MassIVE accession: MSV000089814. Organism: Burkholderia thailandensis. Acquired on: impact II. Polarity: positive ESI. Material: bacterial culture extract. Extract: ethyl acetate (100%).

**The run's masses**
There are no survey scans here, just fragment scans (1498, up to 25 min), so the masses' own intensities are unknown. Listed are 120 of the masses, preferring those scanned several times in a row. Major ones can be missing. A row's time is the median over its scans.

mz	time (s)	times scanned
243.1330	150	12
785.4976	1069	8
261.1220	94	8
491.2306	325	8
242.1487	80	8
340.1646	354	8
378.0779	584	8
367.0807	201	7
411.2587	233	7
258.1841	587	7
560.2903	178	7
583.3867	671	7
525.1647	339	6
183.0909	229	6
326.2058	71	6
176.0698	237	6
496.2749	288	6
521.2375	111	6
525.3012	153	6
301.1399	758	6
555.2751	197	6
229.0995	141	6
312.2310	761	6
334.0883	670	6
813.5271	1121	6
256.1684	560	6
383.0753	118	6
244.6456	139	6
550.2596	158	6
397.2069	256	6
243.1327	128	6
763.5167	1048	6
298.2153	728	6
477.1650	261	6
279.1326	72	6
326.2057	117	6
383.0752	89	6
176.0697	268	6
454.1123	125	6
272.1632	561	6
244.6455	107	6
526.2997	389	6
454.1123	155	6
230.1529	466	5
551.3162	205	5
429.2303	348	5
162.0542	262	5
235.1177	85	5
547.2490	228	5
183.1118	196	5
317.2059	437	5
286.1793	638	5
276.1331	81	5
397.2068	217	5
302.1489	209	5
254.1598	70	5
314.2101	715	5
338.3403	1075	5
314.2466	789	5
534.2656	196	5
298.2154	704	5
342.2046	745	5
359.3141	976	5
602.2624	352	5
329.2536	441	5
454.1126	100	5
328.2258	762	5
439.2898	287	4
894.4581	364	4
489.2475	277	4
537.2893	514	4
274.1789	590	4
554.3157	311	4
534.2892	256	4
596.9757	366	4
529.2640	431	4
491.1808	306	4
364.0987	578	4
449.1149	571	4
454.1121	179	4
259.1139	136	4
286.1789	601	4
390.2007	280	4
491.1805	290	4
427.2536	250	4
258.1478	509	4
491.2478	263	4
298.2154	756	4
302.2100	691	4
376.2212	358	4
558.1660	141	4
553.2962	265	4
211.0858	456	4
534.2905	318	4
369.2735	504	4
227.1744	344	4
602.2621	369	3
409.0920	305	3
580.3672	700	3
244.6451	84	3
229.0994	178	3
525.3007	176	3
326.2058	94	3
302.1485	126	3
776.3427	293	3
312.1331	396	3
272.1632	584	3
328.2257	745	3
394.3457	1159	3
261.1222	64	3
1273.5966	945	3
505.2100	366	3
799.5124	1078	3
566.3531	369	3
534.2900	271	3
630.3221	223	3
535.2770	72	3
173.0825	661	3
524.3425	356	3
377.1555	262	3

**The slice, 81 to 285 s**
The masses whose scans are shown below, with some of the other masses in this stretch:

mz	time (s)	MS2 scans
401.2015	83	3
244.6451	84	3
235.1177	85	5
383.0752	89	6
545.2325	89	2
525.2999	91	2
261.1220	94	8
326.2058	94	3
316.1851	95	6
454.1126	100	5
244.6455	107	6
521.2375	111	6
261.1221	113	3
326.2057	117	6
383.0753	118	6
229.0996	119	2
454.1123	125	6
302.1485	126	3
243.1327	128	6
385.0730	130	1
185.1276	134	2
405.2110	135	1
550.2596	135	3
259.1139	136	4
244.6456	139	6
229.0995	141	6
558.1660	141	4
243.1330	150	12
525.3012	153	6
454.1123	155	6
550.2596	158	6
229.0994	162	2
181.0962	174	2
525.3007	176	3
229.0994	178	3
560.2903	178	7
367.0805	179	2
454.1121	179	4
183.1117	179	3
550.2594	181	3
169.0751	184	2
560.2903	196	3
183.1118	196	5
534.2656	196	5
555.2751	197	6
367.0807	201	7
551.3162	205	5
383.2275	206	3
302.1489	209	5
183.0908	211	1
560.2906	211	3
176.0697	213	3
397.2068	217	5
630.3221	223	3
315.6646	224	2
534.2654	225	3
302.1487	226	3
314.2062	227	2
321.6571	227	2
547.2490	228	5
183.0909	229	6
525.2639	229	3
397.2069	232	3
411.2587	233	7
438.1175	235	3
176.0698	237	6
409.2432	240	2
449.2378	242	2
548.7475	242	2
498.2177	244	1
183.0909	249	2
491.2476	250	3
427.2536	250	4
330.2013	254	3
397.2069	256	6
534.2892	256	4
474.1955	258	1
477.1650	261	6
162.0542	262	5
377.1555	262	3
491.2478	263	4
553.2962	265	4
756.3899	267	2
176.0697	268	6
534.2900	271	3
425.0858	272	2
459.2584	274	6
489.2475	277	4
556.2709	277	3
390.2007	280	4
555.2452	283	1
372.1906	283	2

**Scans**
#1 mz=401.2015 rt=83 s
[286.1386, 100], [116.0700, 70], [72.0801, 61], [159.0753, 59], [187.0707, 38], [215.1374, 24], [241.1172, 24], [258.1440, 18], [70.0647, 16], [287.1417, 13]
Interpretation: C17H29N4O7+; most likely C17H28N4O7 as [M+H]+. No structure assigned.

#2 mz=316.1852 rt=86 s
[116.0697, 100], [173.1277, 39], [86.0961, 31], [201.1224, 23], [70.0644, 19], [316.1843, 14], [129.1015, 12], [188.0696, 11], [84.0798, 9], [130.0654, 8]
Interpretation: C14H26N3O5+; most likely C14H25N3O5 as [M+H]+. No structure assigned.
Possible structures for C14H25N3O5 [M+H]+ (probability):
  Ser-Ile-Pro, CCC(C)C(NC(=O)C(N)CO)C(=O)N1CCCC1C(=O)O: 22%
  Ser-Leu-Pro, CC(C)CC(NC(=O)C(N)CO)C(=O)N1CCCC1C(=O)O: 17%
  something else: 61%
Peak formulas, by exact mass:
  70.0644 = C4H8N+
  86.0961 = C5H12N+
  116.0697 = C5H10NO2+
  129.1015 = C6H13N2O+
  130.0654 = C9H8N+
  173.1277 = C8H17N2O2+
  201.1224 = C9H17N2O3+
  316.1843 = C14H26N3O5+ (precursor)

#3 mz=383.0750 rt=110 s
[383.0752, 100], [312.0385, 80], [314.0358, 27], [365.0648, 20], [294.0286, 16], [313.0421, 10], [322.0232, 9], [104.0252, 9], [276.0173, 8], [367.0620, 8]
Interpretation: Composition C14H21Cl2N2O6+; not identified further.

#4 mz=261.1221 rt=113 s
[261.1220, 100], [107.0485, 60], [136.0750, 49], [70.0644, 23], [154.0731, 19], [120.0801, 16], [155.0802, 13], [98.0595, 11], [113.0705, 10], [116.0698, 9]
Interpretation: C14H16N2O3, seen as [M+H]+. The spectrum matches cyclo(tyrosyl-prolyl), O=C1C(Cc2ccc(O)cc2)N=C(O)C2CCCN12 (MSI level 2).
Peak formulas, by exact mass:
  70.0644 = C4H8N+ pyrrolinium (proline/pyrrolidine immonium)
  98.0595 = C5H8NO+
  107.0485 = C7H7O+ hydroxybenzyl
  113.0705 = C5H9N2O+
  136.0750 = C8H10NO+ tyrosine immonium
  154.0731 = C7H10N2O2+•
  261.1220 = C14H17N2O3+ (precursor)

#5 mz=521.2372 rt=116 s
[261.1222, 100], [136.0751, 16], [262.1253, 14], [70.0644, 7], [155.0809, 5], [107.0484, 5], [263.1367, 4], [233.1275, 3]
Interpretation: Elutes with scan 4, and the two masses fit one molecule, C14H16N2O3, as [M+H]+ there and [2M+H]+ here. The ion is then C28H33N4O6+.

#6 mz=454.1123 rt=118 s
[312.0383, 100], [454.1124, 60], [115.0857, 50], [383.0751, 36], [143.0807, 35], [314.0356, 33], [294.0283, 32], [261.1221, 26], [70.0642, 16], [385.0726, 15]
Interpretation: Composition C17H26Cl2N3O7+; not identified further. A better scan would help confirm this.

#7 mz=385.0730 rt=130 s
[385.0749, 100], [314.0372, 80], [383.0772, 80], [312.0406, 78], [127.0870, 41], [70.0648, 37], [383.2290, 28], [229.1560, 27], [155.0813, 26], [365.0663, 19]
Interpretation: Ion formula probably C14H21Cl2N2O6+. What was isolated is the M+2 isotope of that ion.

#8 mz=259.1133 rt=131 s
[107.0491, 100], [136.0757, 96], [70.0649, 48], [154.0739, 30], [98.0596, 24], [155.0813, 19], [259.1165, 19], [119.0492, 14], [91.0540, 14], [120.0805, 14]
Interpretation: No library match. No formula scored well. Fragments with one fitting formula: 107.0491 C7H7O+, 91.0540 C7H7+.

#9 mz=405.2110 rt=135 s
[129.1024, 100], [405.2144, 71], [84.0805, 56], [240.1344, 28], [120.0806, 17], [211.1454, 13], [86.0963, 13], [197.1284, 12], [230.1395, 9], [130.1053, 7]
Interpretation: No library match. Candidate ion formulas, none certain: C20H29N4O5+ 0.12. Fragments with one fitting formula: 129.1024 C6H13N2O+, 120.0806 C8H10N+, 86.0963 C5H12N+, 84.0805 C5H10N+.

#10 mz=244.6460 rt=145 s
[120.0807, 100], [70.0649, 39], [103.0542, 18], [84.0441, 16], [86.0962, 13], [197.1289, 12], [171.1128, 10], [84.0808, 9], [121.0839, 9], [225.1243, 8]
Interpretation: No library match. No formula scored well.

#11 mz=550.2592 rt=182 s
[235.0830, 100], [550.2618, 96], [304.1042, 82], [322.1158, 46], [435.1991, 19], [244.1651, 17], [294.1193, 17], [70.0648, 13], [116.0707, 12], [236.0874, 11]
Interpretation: Ion formula probably C24H36N7O8+.
Peak formulas, by exact mass:
  70.0648 = C4H8N+
  116.0707 = C5H10NO2+
  235.0830 = C10H11N4O3+
  244.1651 = C11H22N3O3+
  304.1042 = C13H14N5O4+
  435.1991 = C19H27N6O6+
  550.2618 = C24H36N7O8+ (precursor)

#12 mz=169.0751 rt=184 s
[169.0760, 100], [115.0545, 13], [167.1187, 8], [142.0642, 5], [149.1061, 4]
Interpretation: Ion formula probably C11H9N2+. The call may need more than this one scan.
Possible structures for C11H8N2 [M+H]+ (probability):
  Norharman, c1ccc2c(c1)[nH]c1cnccc12: 29%
  something else: 71%
Peak formulas, by exact mass:
  115.0545 = C9H7+ (loss of C2H2N2)
  142.0642 = C10H8N+ (loss of HCN)
  169.0760 = C11H9N2+ (precursor)

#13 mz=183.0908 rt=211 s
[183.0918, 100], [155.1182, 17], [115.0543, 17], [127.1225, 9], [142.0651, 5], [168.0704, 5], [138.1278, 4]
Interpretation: Likely Harman, Cc1nccc2c1[nH]c1ccccc12 (C12H10N2, [M+H]+).

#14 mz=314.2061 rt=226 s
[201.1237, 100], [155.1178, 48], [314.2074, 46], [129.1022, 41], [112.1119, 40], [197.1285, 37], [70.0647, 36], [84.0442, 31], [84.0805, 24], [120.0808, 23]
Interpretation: C15H28N3O4+; most likely C15H27N3O4 as [M+H]+. No structure assigned.
Peak formulas, by exact mass:
  70.0647 = C4H8N+
  84.0442 = C4H6NO+
  84.0805 = C5H10N+
  112.1119 = C7H14N+
  120.0808 = C8H10N+
  129.1022 = C6H13N2O+
  155.1178 = C8H15N2O+
  197.1285 = C10H17N2O2+
  201.1237 = C9H17N2O3+
  314.2074 = C15H28N3O4+ (precursor)

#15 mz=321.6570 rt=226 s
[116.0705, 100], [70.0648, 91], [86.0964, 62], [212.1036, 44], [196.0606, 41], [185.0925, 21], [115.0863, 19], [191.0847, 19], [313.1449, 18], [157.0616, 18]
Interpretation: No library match. No formula scored well. Fragments with one fitting formula: 116.0705 C5H10NO2+, 115.0863 C5H11N2O+, 86.0964 C5H12N+, 70.0648 C4H8N+.

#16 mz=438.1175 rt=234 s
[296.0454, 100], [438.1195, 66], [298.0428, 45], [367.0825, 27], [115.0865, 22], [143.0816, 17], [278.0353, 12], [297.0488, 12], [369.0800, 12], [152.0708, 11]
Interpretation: Tentatively Bactobolin D, CC(N)C(=O)NC(C)C(=O)NC1C2CC(O)CC(O)=C2C(=O)OC1(C)C(Cl)Cl or a related isomer (C17H25Cl2N3O6, [M+H]+).
Peak formulas, by exact mass:
  115.0865 = C5H11N2O+
  143.0816 = C6H11N2O2+
  152.0708 = C8H10NO2+
  278.0353 = C11H14Cl2NO3+
  296.0454 = C11H16Cl2NO4+
  367.0825 = C14H21Cl2N2O5+ (loss of C3H5NO)
  438.1195 = C17H26Cl2N3O6+ (precursor)

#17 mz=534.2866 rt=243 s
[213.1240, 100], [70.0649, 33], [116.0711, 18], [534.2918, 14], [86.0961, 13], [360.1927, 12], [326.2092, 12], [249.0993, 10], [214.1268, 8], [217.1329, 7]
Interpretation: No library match. No formula scored well. Fragments with one fitting formula: 116.0711 C5H10NO2+, 86.0961 C5H12N+, 70.0649 C4H8N+.

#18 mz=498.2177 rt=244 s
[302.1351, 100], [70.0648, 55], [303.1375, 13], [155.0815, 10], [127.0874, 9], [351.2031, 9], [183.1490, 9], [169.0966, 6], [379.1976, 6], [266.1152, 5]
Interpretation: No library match. No formula scored well. Fragments with one fitting formula: 155.0815 C7H11N2O2+, 70.0648 C4H8N+.

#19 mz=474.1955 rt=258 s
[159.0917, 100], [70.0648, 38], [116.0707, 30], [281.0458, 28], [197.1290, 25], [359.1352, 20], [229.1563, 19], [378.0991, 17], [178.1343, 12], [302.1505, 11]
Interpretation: Ion formula probably C22H28N5O7+.
Peak formulas, by exact mass:
  70.0648 = C4H8N+
  116.0707 = C5H10NO2+
  159.0917 = C10H11N2+
  178.1343 = C10H16N3+
  197.1290 = C10H17N2O2+
  302.1505 = C16H20N3O3+
  359.1352 = C17H19N4O5+

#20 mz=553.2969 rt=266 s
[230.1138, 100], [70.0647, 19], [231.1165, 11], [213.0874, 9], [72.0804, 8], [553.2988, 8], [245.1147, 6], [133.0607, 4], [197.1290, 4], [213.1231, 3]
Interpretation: Composition C25H41N6O8+; not identified further.
Peak formulas, by exact mass:
  70.0647 = C4H8N+
  72.0804 = C4H10N+
  133.0607 = C4H9N2O3+
  230.1138 = C9H16N3O4+
  245.1147 = C11H13N6O+
  553.2988 = C25H41N6O8+ (precursor)

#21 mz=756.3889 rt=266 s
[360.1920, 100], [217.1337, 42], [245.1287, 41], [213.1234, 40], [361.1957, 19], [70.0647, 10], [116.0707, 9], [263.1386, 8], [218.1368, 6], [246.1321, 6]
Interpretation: Ion formula probably C37H54N7O10+. Class: Polypeptides.
Peak formulas, by exact mass:
  70.0647 = C4H8N+
  116.0707 = C5H10NO2+
  213.1234 = C10H17N2O3+
  217.1337 = C13H17N2O+
  245.1287 = C14H17N2O2+
  263.1386 = C14H19N2O3+

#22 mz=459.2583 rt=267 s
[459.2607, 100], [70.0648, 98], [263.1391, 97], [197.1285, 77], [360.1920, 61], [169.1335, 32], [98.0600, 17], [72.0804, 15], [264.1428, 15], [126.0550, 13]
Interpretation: C24H35N4O5+; most likely C24H34N4O5 as [M+H]+. No structure assigned.
Possible structures for C24H34N4O5 [M+H]+ (probability):
  CC(C)C(N)C(=O)N1CCCC1C(=O)N1CCCC1C(=O)NC(Cc1ccccc1)C(=O)O (in silico): 22%
  something else: 78%
Peak formulas, by exact mass:
  70.0648 = C4H8N+
  72.0804 = C4H10N+
  98.0600 = C5H8NO+
  126.0550 = C6H8NO2+
  169.1335 = C9H17N2O+
  197.1285 = C10H17N2O2+
  263.1391 = C14H19N2O3+
  360.1920 = C19H26N3O4+ (loss of C5H9NO)
  459.2607 = C24H35N4O5+ (precursor)

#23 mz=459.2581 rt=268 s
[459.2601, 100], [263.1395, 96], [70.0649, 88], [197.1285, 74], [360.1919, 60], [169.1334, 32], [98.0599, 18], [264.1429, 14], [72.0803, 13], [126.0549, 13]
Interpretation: C24H35N4O5+; most likely C24H34N4O5 as [M+H]+. No structure assigned.
Possible structures for C24H34N4O5 [M+H]+ (probability):
  CC(C)C(N)C(=O)N1CCCC1C(=O)N1CCCC1C(=O)NC(Cc1ccccc1)C(=O)O (in silico): 22%
  something else: 78%
Peak formulas, by exact mass:
  70.0649 = C4H8N+
  72.0803 = C4H10N+
  98.0599 = C5H8NO+
  126.0549 = C6H8NO2+
  169.1334 = C9H17N2O+
  197.1285 = C10H17N2O2+
  263.1395 = C14H19N2O3+
  360.1919 = C19H26N3O4+ (loss of C5H9NO)
  459.2601 = C24H35N4O5+ (precursor)

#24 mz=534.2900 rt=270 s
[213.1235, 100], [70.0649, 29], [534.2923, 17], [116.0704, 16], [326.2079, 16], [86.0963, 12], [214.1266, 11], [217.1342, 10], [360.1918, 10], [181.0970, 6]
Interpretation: C26H40N5O7+; most likely C26H39N5O7 as [M+H]+. No structure assigned.
Peak formulas, by exact mass:
  70.0649 = C4H8N+
  86.0963 = C5H12N+
  116.0704 = C5H10NO2+
  181.0970 = C9H13N2O2+
  213.1235 = C10H17N2O3+
  217.1342 = C13H17N2O+
  326.2079 = C16H28N3O4+
  360.1918 = C19H26N3O4+
  534.2923 = C26H40N5O7+ (precursor)

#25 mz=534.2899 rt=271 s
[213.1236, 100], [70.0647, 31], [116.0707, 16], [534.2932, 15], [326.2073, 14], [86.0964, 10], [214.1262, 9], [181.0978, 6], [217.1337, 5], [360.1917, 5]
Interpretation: C26H40N5O7+; most likely C26H39N5O7 as [M+H]+. No structure assigned.
Peak formulas, by exact mass:
  70.0647 = C4H8N+
  86.0964 = C5H12N+
  116.0707 = C5H10NO2+
  181.0978 = C9H13N2O2+
  213.1236 = C10H17N2O3+
  217.1337 = C13H17N2O+
  326.2073 = C16H28N3O4+
  360.1917 = C19H26N3O4+
  534.2932 = C26H40N5O7+ (precursor)

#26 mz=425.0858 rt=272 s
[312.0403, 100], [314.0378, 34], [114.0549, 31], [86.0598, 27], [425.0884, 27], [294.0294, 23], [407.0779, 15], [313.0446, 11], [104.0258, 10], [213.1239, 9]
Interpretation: Tentatively CC(=O)NC(C)C(=O)NC1C2C(=C(O)CC(O)C2O)C(=O)OC1(C)C(Cl)Cl (C16H22Cl2N2O7, [M+H]+).
Possible structures for C16H22Cl2N2O7 [M+H]+ (probability):
  CC(=O)NC(C)C(=O)NC1C2C(=C(O)CC(O)C2O)C(=O)OC1(C)C(Cl)Cl: 57%
  something else: 43%
Peak formulas, by exact mass:
  86.0598 = C4H8NO+
  104.0258 = C4H7ClN+
  114.0549 = C5H8NO2+
  213.1239 = C10H17N2O3+
  294.0294 = C11H14Cl2NO4+
  312.0403 = C11H16Cl2NO5+
  407.0779 = C16H21Cl2N2O6+ (loss of H2O)
  425.0884 = C16H23Cl2N2O7+ (precursor)

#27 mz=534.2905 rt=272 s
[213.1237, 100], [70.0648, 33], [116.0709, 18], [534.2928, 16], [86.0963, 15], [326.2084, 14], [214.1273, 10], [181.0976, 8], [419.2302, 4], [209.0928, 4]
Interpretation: C26H40N5O7+; most likely C26H39N5O7 as [M+H]+. No structure assigned.
Peak formulas, by exact mass:
  70.0648 = C4H8N+
  86.0963 = C5H12N+
  116.0709 = C5H10NO2+
  181.0976 = C9H13N2O2+
  213.1237 = C10H17N2O3+
  326.2084 = C16H28N3O4+
  534.2928 = C26H40N5O7+ (precursor)

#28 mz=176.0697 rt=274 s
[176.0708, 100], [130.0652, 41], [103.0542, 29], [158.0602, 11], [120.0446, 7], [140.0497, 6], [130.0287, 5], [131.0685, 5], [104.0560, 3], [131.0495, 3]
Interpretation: C10H10NO2+; most likely C10H9NO2 as [M+H]+. No structure assigned. Class: Quinolines and derivatives.
Possible structures for C10H9NO2 [M+H]+ (probability):
  4-hydroxy-3-methyl-1H-quinolin-2-one, Cc1c(O)c2ccccc2[nH]c1=O: 35%
  7-hydroxy-8-methyl-1H-quinolin-2-one, Cc1c(O)ccc2ccc(=O)[nH]c12: 3%
  something else: 62%
Peak formulas, by exact mass:
  103.0542 = C8H7+ (loss of C2H3NO2)
  120.0446 = C7H6NO+ (loss of C3H4O)
  130.0652 = C9H8N+ (loss of CH2O2)
  131.0495 = C9H7O+ (loss of CH3NO)
  140.0497 = C10H6N+ (loss of 2 H2O)
  158.0602 = C10H8NO+ (loss of H2O)
  176.0708 = C10H10NO2+ (precursor)

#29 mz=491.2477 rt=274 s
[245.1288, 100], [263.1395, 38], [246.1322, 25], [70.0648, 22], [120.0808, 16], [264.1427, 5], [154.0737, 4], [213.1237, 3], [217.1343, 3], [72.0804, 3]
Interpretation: Composition C24H35N4O7+; not identified further.
Peak formulas, by exact mass:
  70.0648 = C4H8N+
  120.0808 = C8H10N+
  245.1288 = C14H17N2O2+
  263.1395 = C14H19N2O3+

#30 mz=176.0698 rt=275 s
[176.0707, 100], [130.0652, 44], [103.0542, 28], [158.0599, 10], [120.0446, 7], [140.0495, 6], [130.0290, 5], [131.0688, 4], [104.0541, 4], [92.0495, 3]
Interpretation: C10H10NO2+; most likely C10H9NO2 as [M+H]+. No structure assigned.
Possible structures for C10H9NO2 [M+H]+ (probability):
  4-hydroxy-3-methyl-1H-quinolin-2-one, Cc1c(O)c2ccccc2[nH]c1=O: 35%
  7-hydroxy-8-methyl-1H-quinolin-2-one, Cc1c(O)ccc2ccc(=O)[nH]c12: 3%
  something else: 62%
Peak formulas, by exact mass:
  92.0495 = C6H6N+ (loss of C4H4O2)
  103.0542 = C8H7+ (loss of C2H3NO2)
  120.0446 = C7H6NO+ (loss of C3H4O)
  130.0652 = C9H8N+ (loss of CH2O2)
  140.0495 = C10H6N+ (loss of 2 H2O)
  158.0599 = C10H8NO+ (loss of H2O)
  176.0707 = C10H10NO2+ (precursor)

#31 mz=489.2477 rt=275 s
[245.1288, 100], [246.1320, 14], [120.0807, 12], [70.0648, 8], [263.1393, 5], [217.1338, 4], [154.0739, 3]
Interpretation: Composition C28H33N4O4+; not identified further.
Peak formulas, by exact mass:
  70.0648 = C4H8N+
  120.0807 = C8H10N+
  245.1288 = C14H17N2O2+
  263.1393 = C14H19N2O3+

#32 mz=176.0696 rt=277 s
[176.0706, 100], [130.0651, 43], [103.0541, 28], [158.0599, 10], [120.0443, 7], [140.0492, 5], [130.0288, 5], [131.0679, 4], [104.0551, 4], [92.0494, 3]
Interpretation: C10H10NO2+; most likely C10H9NO2 as [M+H]+. No structure assigned.
Possible structures for C10H9NO2 [M+H]+ (probability):
  4-hydroxy-3-methyl-1H-quinolin-2-one, Cc1c(O)c2ccccc2[nH]c1=O: 35%
  7-hydroxy-8-methyl-1H-quinolin-2-one, Cc1c(O)ccc2ccc(=O)[nH]c12: 3%
  something else: 62%
Peak formulas, by exact mass:
  92.0494 = C6H6N+ (loss of C4H4O2)
  103.0541 = C8H7+ (loss of C2H3NO2)
  120.0443 = C7H6NO+ (loss of C3H4O)
  130.0651 = C9H8N+ (loss of CH2O2)
  140.0492 = C10H6N+ (loss of 2 H2O)
  158.0599 = C10H8NO+ (loss of H2O)
  176.0706 = C10H10NO2+ (precursor)

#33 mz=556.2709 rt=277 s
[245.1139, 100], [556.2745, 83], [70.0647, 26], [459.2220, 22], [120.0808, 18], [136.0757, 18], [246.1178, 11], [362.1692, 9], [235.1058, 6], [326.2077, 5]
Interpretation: C26H39N5NaO7+; most likely C26H39N5O7 as [M+Na]+. No structure assigned. Another ion of the same compound would help confirm this.
Peak formulas, by exact mass:
  70.0647 = C4H8N+
  120.0808 = C8H10N+
  136.0757 = C8H10NO+
  235.1058 = C10H16N2NaO3+
  326.2077 = C16H28N3O4+
  362.1692 = C16H25N3NaO5+
  459.2220 = C21H32N4NaO6+ (loss of C5H7NO)
  556.2745 = C26H39N5NaO7+ (precursor)

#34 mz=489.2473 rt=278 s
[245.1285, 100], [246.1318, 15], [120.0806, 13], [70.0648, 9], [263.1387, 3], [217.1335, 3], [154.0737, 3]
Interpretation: Composition C28H33N4O4+; not identified further.
Peak formulas, by exact mass:
  70.0648 = C4H8N+
  120.0806 = C8H10N+
  245.1285 = C14H17N2O2+

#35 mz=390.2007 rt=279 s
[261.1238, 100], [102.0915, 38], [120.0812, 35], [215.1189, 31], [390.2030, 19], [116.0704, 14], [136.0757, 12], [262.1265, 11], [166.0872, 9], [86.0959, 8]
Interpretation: C20H28N3O5+; most likely C20H27N3O5 as [M+H]+. No structure assigned.
Possible structures for C20H27N3O5 [M+H]+ (probability):
  CC(CO)CC(N)C(=O)N1C=CCC1C(=O)NC(Cc1ccccc1)C(=O)O (in silico): 11%
  something else: 89%
Peak formulas, by exact mass:
  86.0959 = C5H12N+
  102.0915 = C5H12NO+
  116.0704 = C5H10NO2+
  120.0812 = C8H10N+
  136.0757 = C8H10NO+
  166.0872 = C9H12NO2+
  215.1189 = C13H15N2O+
  261.1238 = C14H17N2O3+
  390.2030 = C20H28N3O5+ (precursor)

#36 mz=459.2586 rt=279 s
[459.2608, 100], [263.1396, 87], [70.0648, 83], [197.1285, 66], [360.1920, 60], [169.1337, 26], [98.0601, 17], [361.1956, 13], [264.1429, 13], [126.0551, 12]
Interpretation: C24H35N4O5+; most likely C24H34N4O5 as [M+H]+. No structure assigned. Class: Polypeptides.
Possible structures for C24H34N4O5 [M+H]+ (probability):
  CC(C)C(N)C(=O)N1CCCC1C(=O)N1CCCC1C(=O)NC(Cc1ccccc1)C(=O)O (in silico): 22%
  something else: 78%
Peak formulas, by exact mass:
  70.0648 = C4H8N+
  98.0601 = C5H8NO+
  126.0551 = C6H8NO2+
  169.1337 = C9H17N2O+
  197.1285 = C10H17N2O2+
  263.1396 = C14H19N2O3+
  360.1920 = C19H26N3O4+ (loss of C5H9NO)
  459.2608 = C24H35N4O5+ (precursor)

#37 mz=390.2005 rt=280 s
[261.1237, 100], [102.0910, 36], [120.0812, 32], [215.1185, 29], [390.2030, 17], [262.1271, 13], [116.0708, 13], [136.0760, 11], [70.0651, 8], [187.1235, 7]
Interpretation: C20H28N3O5+; most likely C20H27N3O5 as [M+H]+. No structure assigned. Class: Carboxylic acids and derivatives.
Possible structures for C20H27N3O5 [M+H]+ (probability):
  CC(CO)CC(N)C(=O)N1C=CCC1C(=O)NC(Cc1ccccc1)C(=O)O (in silico): 11%
  something else: 89%
Peak formulas, by exact mass:
  70.0651 = C4H8N+
  102.0910 = C5H12NO+
  116.0708 = C5H10NO2+
  120.0812 = C8H10N+
  136.0760 = C8H10NO+
  187.1235 = C12H15N2+
  215.1185 = C13H15N2O+
  261.1237 = C14H17N2O3+
  390.2030 = C20H28N3O5+ (precursor)

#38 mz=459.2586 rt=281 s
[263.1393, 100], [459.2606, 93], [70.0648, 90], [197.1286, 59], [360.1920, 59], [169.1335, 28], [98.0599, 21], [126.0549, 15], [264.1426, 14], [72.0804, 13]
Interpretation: C24H35N4O5+; most likely C24H34N4O5 as [M+H]+. No structure assigned.
Possible structures for C24H34N4O5 [M+H]+ (probability):
  CC(C)C(N)C(=O)N1CCCC1C(=O)N1CCCC1C(=O)NC(Cc1ccccc1)C(=O)O (in silico): 22%
  something else: 78%
Peak formulas, by exact mass:
  70.0648 = C4H8N+
  72.0804 = C4H10N+
  98.0599 = C5H8NO+
  126.0549 = C6H8NO2+
  169.1335 = C9H17N2O+
  197.1286 = C10H17N2O2+
  263.1393 = C14H19N2O3+
  360.1920 = C19H26N3O4+ (loss of C5H9NO)
  459.2606 = C24H35N4O5+ (precursor)

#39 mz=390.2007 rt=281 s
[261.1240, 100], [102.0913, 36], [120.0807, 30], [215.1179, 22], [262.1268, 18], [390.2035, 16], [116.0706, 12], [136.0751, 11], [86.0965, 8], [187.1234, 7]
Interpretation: C20H28N3O5+; most likely C20H27N3O5 as [M+H]+. No structure assigned. Class: Carboxylic acids and derivatives.
Possible structures for C20H27N3O5 [M+H]+ (probability):
  CC(CO)CC(N)C(=O)N1C=CCC1C(=O)NC(Cc1ccccc1)C(=O)O (in silico): 11%
  something else: 89%
Peak formulas, by exact mass:
  86.0965 = C5H12N+
  102.0913 = C5H12NO+
  116.0706 = C5H10NO2+
  120.0807 = C8H10N+
  136.0751 = C8H10NO+
  187.1234 = C12H15N2+
  215.1179 = C13H15N2O+
  261.1240 = C14H17N2O3+
  390.2035 = C20H28N3O5+ (precursor)

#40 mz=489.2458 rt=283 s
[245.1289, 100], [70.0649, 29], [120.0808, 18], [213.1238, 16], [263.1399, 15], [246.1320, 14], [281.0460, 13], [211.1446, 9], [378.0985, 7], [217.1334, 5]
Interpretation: Composition C28H33N4O4+; not identified further.
Peak formulas, by exact mass:
  70.0649 = C4H8N+
  120.0808 = C8H10N+
  211.1446 = C11H19N2O2+
  213.1238 = C10H17N2O3+
  217.1334 = C13H17N2O+
  245.1289 = C14H17N2O2+
  263.1399 = C14H19N2O3+

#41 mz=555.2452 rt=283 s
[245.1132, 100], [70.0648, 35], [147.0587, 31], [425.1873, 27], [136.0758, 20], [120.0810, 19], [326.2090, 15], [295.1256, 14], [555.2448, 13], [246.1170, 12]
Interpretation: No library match. No formula scored well. Fragments with one fitting formula: 136.0758 C8H10NO+, 120.0810 C8H10N+, 70.0648 C4H8N+.

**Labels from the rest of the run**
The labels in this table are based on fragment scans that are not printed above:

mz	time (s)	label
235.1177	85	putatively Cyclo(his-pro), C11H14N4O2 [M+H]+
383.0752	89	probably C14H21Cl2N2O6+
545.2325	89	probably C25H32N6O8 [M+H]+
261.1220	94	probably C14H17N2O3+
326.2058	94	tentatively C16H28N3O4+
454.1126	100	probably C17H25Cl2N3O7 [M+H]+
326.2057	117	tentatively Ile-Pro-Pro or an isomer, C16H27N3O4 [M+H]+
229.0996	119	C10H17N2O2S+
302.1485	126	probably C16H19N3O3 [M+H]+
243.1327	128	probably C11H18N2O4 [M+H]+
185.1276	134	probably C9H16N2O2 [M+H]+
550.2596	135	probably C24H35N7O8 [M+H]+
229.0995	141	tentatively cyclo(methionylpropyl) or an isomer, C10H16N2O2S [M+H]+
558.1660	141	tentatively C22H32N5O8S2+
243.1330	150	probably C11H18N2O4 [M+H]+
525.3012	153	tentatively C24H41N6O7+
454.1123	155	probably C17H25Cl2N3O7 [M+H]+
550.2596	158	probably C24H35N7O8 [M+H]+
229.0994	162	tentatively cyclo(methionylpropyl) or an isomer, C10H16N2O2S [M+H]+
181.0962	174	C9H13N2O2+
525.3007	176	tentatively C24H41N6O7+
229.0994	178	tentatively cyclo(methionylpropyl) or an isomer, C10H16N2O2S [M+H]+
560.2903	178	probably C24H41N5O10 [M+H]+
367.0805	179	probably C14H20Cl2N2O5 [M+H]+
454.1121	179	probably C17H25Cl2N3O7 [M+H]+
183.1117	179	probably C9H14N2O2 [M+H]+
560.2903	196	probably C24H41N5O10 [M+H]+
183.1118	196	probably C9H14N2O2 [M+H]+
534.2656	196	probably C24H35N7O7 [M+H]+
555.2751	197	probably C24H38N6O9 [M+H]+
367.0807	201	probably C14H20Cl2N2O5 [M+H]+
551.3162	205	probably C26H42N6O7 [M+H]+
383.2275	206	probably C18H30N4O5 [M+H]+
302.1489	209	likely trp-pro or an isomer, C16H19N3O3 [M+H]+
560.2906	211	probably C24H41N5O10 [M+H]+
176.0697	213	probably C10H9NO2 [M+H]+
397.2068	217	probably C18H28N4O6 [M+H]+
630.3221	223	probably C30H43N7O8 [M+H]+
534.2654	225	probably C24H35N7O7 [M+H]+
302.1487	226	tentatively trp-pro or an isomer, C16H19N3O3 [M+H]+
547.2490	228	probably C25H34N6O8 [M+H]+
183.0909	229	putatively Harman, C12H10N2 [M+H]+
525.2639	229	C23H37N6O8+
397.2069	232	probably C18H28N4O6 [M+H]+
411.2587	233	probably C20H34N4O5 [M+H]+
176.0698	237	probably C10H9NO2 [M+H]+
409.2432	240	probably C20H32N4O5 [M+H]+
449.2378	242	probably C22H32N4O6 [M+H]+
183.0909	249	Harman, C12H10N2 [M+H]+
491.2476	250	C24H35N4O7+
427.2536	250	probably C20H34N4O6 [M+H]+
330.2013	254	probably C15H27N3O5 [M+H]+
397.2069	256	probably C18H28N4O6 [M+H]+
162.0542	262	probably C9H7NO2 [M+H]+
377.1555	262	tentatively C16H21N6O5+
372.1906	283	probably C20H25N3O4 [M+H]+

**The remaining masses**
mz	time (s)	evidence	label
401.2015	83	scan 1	probably C17H28N4O7 [M+H]+
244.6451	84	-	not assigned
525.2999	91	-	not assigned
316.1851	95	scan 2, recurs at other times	probably C14H25N3O5 [M+H]+ (perhaps background, or a peak's tail)
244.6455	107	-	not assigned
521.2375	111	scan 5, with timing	probably [2M+H]+ of the molecule that gives 261.1221 (putatively cyclo(tyrosyl-prolyl))
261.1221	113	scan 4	putatively cyclo(tyrosyl-prolyl), C14H16N2O3 [M+H]+
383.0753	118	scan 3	probably C14H21Cl2N2O6+
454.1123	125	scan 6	probably C17H26Cl2N3O7+
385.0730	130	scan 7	perhaps an isotope peak of C14H21Cl2N2O6+
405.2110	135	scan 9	not assigned
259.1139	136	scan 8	not assigned
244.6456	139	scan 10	not assigned
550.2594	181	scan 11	tentatively C24H36N7O8+
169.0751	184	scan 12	tentatively C11H9N2+
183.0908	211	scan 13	likely Harman, C12H10N2 [M+H]+
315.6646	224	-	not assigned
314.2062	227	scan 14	probably C15H27N3O4 [M+H]+
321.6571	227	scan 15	not assigned
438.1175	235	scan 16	tentatively Bactobolin D or an isomer, C17H25Cl2N3O6 [M+H]+
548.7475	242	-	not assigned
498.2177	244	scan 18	not assigned
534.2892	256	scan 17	not assigned
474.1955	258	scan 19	tentatively C22H28N5O7+
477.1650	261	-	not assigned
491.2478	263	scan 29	C24H35N4O7+
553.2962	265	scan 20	C25H41N6O8+
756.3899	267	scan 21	tentatively C37H54N7O10+
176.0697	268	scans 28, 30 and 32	probably C10H9NO2 [M+H]+
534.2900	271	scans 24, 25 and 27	probably C26H39N5O7 [M+H]+
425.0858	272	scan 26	tentatively CC(=O)NC(C)C(=O)NC1C2C(=C(O)CC(O)C2O)C(=O)OC1(C)C(Cl)Cl, C16H22Cl2N2O7 [M+H]+
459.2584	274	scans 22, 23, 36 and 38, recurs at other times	probably C24H34N4O5 [M+H]+ (perhaps background, or a peak's tail)
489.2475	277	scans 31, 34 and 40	C28H33N4O4+
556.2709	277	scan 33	probably C26H39N5O7 [M+Na]+
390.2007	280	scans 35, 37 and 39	probably C20H27N3O5 [M+H]+
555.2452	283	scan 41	not assigned

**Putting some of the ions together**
- At 113 s, 2 masses probably come from one molecule, putatively cyclo(tyrosyl-prolyl) (C14H16N2O3): 261.1221 [M+H]+ and 521.2375 [2M+H]+.